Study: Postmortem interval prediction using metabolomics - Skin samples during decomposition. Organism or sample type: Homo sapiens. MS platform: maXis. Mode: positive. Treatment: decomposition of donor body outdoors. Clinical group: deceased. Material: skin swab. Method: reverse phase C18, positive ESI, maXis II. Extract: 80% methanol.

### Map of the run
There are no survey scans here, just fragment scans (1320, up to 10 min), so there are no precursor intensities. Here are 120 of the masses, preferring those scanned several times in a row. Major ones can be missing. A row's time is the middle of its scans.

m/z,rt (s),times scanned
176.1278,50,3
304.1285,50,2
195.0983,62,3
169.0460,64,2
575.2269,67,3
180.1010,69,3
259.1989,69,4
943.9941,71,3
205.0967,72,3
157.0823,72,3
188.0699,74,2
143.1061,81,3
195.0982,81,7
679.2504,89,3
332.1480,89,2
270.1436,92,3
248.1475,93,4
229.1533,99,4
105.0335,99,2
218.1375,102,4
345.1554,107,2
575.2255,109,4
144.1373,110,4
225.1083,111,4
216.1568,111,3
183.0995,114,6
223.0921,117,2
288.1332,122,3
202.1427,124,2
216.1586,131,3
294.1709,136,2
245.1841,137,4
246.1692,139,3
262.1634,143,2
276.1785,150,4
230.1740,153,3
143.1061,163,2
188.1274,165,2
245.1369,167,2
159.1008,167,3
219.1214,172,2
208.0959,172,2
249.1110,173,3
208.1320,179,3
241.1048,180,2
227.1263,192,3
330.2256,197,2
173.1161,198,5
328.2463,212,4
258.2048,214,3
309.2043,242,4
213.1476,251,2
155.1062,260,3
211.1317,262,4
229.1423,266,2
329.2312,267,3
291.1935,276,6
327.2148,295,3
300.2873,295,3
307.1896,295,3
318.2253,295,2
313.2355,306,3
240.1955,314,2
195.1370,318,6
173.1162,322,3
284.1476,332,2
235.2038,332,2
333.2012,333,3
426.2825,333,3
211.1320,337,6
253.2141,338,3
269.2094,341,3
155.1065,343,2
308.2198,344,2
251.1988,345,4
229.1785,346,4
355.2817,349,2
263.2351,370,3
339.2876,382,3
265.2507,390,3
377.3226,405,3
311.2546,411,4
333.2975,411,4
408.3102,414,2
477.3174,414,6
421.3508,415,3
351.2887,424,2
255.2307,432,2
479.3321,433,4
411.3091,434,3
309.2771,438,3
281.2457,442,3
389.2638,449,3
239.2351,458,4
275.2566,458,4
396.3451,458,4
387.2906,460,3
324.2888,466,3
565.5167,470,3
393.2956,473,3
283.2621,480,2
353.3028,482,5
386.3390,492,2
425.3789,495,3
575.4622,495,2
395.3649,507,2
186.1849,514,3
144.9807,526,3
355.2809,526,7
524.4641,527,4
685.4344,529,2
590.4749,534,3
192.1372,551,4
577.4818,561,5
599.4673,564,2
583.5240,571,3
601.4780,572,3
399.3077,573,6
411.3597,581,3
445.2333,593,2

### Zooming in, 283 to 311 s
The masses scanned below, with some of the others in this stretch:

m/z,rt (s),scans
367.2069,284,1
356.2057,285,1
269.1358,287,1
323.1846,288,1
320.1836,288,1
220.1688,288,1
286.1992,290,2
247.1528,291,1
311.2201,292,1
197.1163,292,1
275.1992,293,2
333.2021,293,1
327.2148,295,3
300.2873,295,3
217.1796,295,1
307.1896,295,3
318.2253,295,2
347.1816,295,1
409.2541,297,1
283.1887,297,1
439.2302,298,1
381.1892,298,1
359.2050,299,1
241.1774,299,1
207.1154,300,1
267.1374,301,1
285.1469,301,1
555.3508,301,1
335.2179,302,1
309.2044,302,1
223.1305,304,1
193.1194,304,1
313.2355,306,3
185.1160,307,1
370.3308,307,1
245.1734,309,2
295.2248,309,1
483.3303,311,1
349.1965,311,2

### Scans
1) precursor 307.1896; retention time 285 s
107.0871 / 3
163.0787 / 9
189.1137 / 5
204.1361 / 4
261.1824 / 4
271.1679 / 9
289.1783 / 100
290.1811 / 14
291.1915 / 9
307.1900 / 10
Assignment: Composition C18H27O4+; not identified further.
Fragment ions: 189.1137: C9H17O4+ (C9H10 lost); 261.1824: C17H25O2+ (CH2O2 lost); 271.1679: C18H23O2+ (2 H2O lost); 289.1783: C18H25O3+ (H2O lost); 307.1900: precursor

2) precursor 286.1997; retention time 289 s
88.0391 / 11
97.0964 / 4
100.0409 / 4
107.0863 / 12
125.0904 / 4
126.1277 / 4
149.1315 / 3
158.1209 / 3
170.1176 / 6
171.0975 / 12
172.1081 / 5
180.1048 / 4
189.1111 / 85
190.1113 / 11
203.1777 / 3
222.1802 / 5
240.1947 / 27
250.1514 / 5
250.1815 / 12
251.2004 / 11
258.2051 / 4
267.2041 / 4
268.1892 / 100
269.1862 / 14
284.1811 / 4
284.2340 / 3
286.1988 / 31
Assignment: Composition C15H28NO4+; not identified further.
Fragment ions: 88.0391: C3H6NO2+ (C12H22O2 lost); 100.0409: C4H6NO2+ (C11H22O2 lost); 107.0863: C8H11+ (C7H17NO4 lost); 126.1277: C8H16N+ (C7H12O4 lost); 170.1176: C9H16NO2+ (C6H12O2 lost); 189.1111: C9H17O4+ (C6H11N lost); 240.1947: C14H26NO2+ (CH2O2 lost); 250.1815: C15H24NO2+ (2 H2O lost); 268.1892: C15H26NO3+ (H2O lost); 286.1988: precursor

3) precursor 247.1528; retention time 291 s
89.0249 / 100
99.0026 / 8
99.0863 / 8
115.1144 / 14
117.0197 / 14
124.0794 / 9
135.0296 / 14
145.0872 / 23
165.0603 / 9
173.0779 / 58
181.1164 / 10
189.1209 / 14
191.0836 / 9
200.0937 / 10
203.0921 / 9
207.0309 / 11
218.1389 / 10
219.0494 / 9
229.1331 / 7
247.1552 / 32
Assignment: C12H23O5+; most likely C12H22O5 as [M+H]+. No structure assigned. This scan alone may not settle the call.
Candidates for C12H22O5 [M+H]+, with the chance of each: dibutyl (s)-malate, CCCCOC(=O)CC(O)C(=O)OCCCC, p=0.17; butyl 2-(2-butoxy-2-oxoethoxy)acetate, CCCCOC(=O)COCC(=O)OCCCC, p=0.05; none of these, p=0.78
Fragment ions: 89.0249: C3H5O3+ (C9H18O2 lost); 117.0197: C4H5O4+ (C8H18O lost); 135.0296: C4H7O5+ (C8H16 lost); 145.0872: C7H13O3+ (C5H10O2 lost); 203.0921: C9H15O5+ (C3H8 lost); 247.1552: precursor

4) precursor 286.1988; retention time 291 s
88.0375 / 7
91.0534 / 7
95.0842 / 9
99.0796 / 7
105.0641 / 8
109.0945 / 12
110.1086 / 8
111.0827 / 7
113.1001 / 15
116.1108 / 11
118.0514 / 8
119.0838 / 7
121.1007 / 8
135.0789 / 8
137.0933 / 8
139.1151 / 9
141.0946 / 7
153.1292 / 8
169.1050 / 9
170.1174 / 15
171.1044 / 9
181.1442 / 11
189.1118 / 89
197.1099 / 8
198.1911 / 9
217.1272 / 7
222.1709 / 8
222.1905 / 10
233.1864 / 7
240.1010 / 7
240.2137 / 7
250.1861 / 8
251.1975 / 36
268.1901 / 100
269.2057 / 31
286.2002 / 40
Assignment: Tentative composition C15H28NO4+.
Fragment ions: 91.0534: C7H7+; 95.0842: C7H11+ (C8H17NO4 lost); 99.0796: C6H11O+ (C9H17NO3 lost); 118.0514: C4H8NO3+ (C11H20O lost); 121.1007: C9H13+ (C6H15NO4 lost); 135.0789: C9H11O+; 153.1292: C10H17O+ (C5H11NO3 lost); 170.1174: C9H16NO2+ (C6H12O2 lost); 189.1118: C9H17O4+ (C6H11N lost); 222.1709: C10H24NO4+ (C5H4 lost); 268.1901: C15H26NO3+ (H2O lost); 286.2002: precursor

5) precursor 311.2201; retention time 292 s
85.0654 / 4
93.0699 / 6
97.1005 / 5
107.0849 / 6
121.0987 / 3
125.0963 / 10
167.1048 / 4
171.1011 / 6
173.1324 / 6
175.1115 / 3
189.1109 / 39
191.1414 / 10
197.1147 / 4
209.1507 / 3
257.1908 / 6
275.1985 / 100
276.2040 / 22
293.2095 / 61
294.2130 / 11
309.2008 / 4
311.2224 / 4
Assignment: Composition C18H31O4+; not identified further.
Fragment ions: 93.0699: C7H9+; 97.1005: C7H13+; 107.0849: C8H11+; 125.0963: C8H13O+ (C10H18O3 lost); 171.1011: C9H15O3+ (C9H16O lost); 189.1109: C9H17O4+ (C9H14 lost); 191.1414: C13H19O+ (C5H12O3 lost); 257.1908: C18H25O+ (3 H2O lost); 275.1985: C18H27O2+ (2 H2O lost); 293.2095: C18H29O3+ (H2O lost); 311.2224: precursor

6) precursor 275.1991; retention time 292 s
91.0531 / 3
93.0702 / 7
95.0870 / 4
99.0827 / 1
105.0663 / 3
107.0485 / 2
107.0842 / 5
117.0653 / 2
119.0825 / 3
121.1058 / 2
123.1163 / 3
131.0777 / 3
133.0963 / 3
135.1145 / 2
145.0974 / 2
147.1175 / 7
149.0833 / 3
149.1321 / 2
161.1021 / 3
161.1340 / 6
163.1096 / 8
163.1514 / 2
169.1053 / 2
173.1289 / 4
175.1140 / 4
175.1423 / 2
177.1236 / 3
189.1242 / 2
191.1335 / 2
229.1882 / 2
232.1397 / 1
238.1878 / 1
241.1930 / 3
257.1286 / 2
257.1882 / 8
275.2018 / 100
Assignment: Tentative composition C18H27O2+.

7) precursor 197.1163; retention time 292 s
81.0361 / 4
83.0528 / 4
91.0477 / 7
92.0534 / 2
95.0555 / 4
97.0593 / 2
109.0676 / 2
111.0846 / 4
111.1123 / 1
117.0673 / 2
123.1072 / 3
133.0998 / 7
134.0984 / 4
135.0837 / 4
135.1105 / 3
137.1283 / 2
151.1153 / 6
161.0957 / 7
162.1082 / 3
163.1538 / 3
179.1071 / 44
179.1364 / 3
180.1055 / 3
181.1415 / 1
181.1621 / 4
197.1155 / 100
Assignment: C11H17O3+; most likely C11H16O3 as [M+H]+. No structure assigned.
Candidates for C11H16O3 [M+H]+, with the chance of each: Loliolide, CC1(C)CC(O)CC2(C)OC(=O)C=C12, p=0.32; 4,7-dihydroxy-9,9-dimethylbicyclo[3.3.1]non-3-en-2-one, CC1(C)C2CC(O)CC1C(O)=CC2=O, p=0.07; CC1(C)CC(O)CC2(C)OC1=CC2=O, p=0.07; none of these, p=0.54
Fragment ions: 133.0998: C10H13+ (CH2O2 + H2O lost); 161.0957: C11H13O+ (2 H2O lost); 179.1071: C11H15O2+ (H2O lost); 197.1155: precursor

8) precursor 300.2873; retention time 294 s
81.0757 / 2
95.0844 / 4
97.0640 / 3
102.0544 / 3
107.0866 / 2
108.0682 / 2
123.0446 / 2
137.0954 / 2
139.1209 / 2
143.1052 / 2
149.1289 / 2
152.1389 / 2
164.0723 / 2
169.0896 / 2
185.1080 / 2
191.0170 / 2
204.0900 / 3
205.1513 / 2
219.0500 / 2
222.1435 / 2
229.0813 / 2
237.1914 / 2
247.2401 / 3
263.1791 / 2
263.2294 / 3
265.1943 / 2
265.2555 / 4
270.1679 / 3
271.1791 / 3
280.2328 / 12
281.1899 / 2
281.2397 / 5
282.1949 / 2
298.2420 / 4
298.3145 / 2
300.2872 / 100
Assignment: Tentative composition C18H38NO2+. This scan alone may not settle the call.

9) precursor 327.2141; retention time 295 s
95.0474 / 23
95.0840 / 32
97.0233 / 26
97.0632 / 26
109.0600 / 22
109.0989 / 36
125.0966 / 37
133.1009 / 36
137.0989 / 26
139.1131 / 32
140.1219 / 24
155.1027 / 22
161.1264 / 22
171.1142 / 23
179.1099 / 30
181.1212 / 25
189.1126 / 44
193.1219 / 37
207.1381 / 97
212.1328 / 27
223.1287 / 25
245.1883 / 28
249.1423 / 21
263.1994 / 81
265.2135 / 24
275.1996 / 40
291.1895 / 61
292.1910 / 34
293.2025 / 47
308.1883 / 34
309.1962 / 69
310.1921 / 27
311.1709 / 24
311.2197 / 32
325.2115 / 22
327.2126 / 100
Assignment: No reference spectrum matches. Formula: undetermined. Precursor loses CH2O2 + H2O to 263.1994.

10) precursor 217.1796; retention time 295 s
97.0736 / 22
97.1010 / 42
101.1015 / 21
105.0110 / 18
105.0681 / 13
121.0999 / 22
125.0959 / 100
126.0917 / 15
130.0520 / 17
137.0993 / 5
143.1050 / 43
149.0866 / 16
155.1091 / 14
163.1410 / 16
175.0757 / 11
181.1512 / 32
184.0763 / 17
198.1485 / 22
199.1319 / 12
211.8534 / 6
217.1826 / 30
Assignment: Composition C12H25O3+; not identified further. This scan alone may not settle the call. Some main peaks are unassigned, so the spectrum may be mixed.

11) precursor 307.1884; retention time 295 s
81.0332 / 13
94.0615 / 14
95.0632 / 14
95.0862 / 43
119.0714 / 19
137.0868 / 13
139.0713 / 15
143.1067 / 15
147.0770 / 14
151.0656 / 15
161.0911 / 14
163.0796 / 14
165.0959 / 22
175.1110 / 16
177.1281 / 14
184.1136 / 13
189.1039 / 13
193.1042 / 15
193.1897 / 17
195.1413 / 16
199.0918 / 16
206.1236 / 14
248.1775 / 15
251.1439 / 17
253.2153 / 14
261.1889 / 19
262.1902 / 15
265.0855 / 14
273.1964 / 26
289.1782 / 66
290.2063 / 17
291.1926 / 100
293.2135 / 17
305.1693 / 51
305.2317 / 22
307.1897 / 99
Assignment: Tentative composition C18H27O4+. This scan alone may not settle the call.

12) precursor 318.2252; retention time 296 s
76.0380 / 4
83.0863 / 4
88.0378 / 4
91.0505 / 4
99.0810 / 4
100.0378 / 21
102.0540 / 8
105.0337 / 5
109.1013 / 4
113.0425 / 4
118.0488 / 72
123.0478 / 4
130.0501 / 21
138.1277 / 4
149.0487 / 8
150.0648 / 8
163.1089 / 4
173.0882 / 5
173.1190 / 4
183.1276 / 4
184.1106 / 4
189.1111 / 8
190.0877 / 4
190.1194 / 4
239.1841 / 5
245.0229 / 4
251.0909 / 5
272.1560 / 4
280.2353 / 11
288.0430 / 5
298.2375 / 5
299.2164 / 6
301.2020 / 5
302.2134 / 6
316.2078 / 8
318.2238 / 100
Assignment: Tentative composition C16H32NO5+. This scan alone may not settle the call.
Fragment ions: 76.0380: C2H6NO2+; 83.0863: C6H11+; 88.0378: C3H6NO2+; 99.0810: C6H11O+; 100.0378: C4H6NO2+; 102.0540: C4H8NO2+; 105.0337: C7H5O+; 109.1013: C8H13+; 118.0488: C4H8NO3+; 130.0501: C5H8NO3+ (C11H24O2 lost); 138.1277: C9H16N+ (C7H16O5 lost); 173.1190: C9H17O3+ (C7H15NO2 lost); 189.1111: C9H17O4+ (C7H15NO lost); 301.2020: C16H29O5+ (NH3 lost)

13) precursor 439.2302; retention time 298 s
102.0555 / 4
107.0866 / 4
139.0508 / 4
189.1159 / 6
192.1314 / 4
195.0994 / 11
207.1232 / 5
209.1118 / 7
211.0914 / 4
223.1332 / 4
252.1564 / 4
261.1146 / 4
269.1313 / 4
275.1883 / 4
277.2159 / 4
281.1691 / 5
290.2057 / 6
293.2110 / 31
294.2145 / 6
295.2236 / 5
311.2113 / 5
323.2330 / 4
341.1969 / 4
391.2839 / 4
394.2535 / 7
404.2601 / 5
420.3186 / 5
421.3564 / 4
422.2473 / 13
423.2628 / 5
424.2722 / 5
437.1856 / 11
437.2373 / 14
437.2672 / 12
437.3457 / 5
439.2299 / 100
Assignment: Tentative composition C21H36NaO8+. Another ion of the same compound would help confirm this.

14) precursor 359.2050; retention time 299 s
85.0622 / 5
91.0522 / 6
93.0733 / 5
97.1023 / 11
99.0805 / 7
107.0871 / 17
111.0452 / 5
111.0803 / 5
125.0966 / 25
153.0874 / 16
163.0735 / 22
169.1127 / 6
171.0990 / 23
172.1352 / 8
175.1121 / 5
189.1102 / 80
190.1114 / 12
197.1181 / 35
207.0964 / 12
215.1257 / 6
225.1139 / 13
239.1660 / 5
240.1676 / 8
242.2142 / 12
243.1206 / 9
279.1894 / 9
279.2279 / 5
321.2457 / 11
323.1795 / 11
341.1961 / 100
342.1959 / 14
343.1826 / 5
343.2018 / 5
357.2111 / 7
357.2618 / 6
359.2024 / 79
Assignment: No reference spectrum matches. Formula: undetermined. Precursor loses H2O to 341.1961. Small ions: 172.1352 C9H18NO2+, 107.0871 C8H11+, 97.1023 C7H13+.

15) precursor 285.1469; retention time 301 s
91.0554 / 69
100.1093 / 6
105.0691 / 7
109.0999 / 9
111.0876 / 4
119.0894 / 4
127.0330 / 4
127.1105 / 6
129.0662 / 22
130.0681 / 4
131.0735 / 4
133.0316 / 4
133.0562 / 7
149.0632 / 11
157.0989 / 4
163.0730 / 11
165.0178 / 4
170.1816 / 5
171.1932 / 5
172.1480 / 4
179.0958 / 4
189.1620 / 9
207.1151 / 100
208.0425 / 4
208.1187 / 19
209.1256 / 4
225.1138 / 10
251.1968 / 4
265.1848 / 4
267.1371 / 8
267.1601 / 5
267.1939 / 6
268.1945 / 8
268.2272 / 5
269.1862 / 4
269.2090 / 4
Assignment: Tentative composition C18H21O3+.
Candidates for C18H20O3 [M+H]+, with the chance of each: 3-Hydroxy-1,4-diphenylbutan-2-yl-acetate, CC(=O)OC(Cc1ccccc1)C(O)Cc1ccccc1, p=0.13; COC(=O)C1=CCCC2CC(Cc3ccccc3)C3OC123, p=0.03; none of these, p=0.84
Fragment ions: 91.0554: C7H7+ (C11H14O3 lost); 105.0691: C8H9+ (C10H12O3 lost); 109.0999: C8H13+ (C10H8O3 lost); 127.1105: C8H15O+ (C10H6O2 lost); 207.1151: C16H15+ (C2H6O3 lost); 267.1371: C18H19O2+ (H2O lost)

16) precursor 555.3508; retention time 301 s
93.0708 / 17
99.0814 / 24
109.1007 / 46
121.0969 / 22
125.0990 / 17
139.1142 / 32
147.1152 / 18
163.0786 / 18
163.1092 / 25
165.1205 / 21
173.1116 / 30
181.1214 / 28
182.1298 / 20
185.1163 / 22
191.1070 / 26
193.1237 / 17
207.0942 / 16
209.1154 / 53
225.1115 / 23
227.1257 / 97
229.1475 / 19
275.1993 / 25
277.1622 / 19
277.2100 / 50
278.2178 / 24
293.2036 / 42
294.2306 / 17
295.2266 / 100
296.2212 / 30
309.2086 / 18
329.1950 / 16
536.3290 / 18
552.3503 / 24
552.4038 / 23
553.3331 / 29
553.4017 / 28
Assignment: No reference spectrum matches. Formula: undetermined. Small ions: 93.0708 C7H9+.

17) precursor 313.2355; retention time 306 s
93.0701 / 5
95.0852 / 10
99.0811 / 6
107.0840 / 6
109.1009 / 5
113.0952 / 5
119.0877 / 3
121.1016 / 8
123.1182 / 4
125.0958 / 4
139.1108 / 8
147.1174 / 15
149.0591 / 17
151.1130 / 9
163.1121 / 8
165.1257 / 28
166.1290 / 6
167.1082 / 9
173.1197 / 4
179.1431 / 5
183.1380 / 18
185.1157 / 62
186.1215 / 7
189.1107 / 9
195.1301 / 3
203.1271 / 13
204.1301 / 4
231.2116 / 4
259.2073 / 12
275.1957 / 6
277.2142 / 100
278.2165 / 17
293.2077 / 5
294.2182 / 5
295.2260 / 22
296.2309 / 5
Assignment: Composition C18H33O4+; not identified further.
Fragment ions: 93.0701: C7H9+; 95.0852: C7H11+; 99.0811: C6H11O+; 107.0840: C8H11+; 109.1009: C8H13+; 113.0952: C7H13O+; 121.1016: C9H13+ (C9H20O4 lost); 125.0958: C8H13O+ (C10H20O3 lost); 139.1108: C9H15O+ (C9H18O3 lost); 147.1174: C11H15+; 149.0591: C9H9O2+; 151.1130: C10H15O+ (C8H18O3 lost); 163.1121: C11H15O+; 165.1257: C11H17O+ (C7H16O3 lost); 167.1082: C10H15O2+ (C8H18O2 lost); 179.1431: C12H19O+ (C6H14O3 lost); 183.1380: C11H19O2+ (C7H14O2 lost); 185.1157: C10H17O3+ (C8H16O lost); 189.1107: C9H17O4+ (C9H16 lost); 203.1271: C10H19O4+ (C8H14 lost); 259.2073: C18H27O+ (3 H2O lost); 277.2142: C18H29O2+ (2 H2O lost); 295.2260: C18H31O3+ (H2O lost)

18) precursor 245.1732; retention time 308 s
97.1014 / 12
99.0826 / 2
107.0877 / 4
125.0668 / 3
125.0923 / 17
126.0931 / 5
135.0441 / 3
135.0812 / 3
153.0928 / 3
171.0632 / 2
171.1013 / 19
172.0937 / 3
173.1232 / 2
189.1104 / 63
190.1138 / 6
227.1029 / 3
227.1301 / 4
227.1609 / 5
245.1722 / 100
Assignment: C13H25O4+; most likely C13H24O4 as [M+H]+. No structure assigned. This scan alone may not settle the call.
Candidates for C13H24O4 [M+H]+, with the chance of each: 8-butoxy-2-methyl-8-oxooctanoic acid, CCCCOC(=O)CCCCCC(C)C(=O)O, p=0.08; 4-butoxycarbonyl-2-ethylhexanoic acid, CCCCOC(=O)C(CC)CC(CC)C(=O)O, p=0.08; 7-butoxy-2-ethyl-7-oxoheptanoic acid, CCCCOC(=O)CCCCC(CC)C(=O)O, p=0.05; 9-butoxy-9-oxononanoic acid, CCCCOC(=O)CCCCCCCC(=O)O (in silico), p=0.03; 2-(3-butoxy-3-oxopropyl)hexanoic acid, CCCCOC(=O)CCC(CCCC)C(=O)O, p=0.03; none of these, p=0.73
Fragment ions: 97.1014: C7H13+ (C6H12O4 lost); 171.1013: C9H15O3+ (C4H10O lost); 189.1104: C9H17O4+ (C4H8 lost); 245.1722: precursor

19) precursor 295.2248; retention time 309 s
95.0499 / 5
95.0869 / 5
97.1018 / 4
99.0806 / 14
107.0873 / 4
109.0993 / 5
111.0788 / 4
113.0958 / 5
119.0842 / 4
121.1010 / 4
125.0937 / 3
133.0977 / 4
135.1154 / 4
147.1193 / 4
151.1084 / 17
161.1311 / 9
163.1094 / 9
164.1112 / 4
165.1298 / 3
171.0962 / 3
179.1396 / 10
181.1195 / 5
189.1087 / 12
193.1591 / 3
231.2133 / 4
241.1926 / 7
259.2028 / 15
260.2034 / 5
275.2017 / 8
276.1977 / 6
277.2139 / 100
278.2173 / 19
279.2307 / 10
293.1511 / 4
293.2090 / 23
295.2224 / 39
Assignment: Composition C18H31O3+; not identified further.
Fragment ions: 95.0499: C6H7O+; 95.0869: C7H11+; 99.0806: C6H11O+ (C12H20O2 lost); 107.0873: C8H11+ (C10H20O3 lost); 113.0958: C7H13O+ (C11H18O2 lost); 121.1010: C9H13+ (C9H18O3 lost); 161.1311: C12H17+ (C6H14O3 lost); 241.1926: C18H25+ (3 H2O lost); 277.2139: C18H29O2+ (H2O lost)

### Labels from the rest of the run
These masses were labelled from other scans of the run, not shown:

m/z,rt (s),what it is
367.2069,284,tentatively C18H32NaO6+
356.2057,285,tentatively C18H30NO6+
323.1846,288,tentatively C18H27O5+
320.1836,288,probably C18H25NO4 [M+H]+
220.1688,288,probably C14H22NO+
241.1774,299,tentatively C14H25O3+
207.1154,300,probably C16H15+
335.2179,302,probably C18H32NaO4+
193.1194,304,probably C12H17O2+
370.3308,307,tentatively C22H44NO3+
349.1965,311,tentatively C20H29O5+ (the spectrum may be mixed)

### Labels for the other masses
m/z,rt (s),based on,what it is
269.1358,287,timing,probably [M+Na]+ of the molecule that gives 247.1528 (C12H22O5)
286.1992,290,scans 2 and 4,C15H28NO4+
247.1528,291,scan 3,probably C12H22O5 [M+H]+
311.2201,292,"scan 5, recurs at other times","C18H31O4+ (perhaps background, or a peak's tail)"
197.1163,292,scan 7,probably C11H16O3 [M+H]+
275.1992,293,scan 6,tentatively C18H27O2+
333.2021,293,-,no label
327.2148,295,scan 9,no label
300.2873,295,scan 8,tentatively C18H38NO2+
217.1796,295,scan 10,probably C12H25O3+ (the spectrum may be mixed)
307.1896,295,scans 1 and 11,C18H27O4+
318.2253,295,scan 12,tentatively C16H32NO5+
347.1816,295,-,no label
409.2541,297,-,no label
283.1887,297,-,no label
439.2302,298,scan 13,tentatively C21H36NaO8+
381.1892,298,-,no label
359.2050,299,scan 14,no label
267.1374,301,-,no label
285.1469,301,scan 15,tentatively C18H21O3+
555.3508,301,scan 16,no label
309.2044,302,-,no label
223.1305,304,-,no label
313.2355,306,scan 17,C18H33O4+
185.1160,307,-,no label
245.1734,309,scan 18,probably C13H24O4 [M+H]+
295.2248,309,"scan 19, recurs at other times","C18H31O3+ (perhaps background, or a peak's tail)"
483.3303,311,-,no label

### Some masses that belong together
- At 291 s, 2 masses probably come from one molecule, C12H22O5: 247.1528 [M+H]+ and 269.1358 [M+Na]+.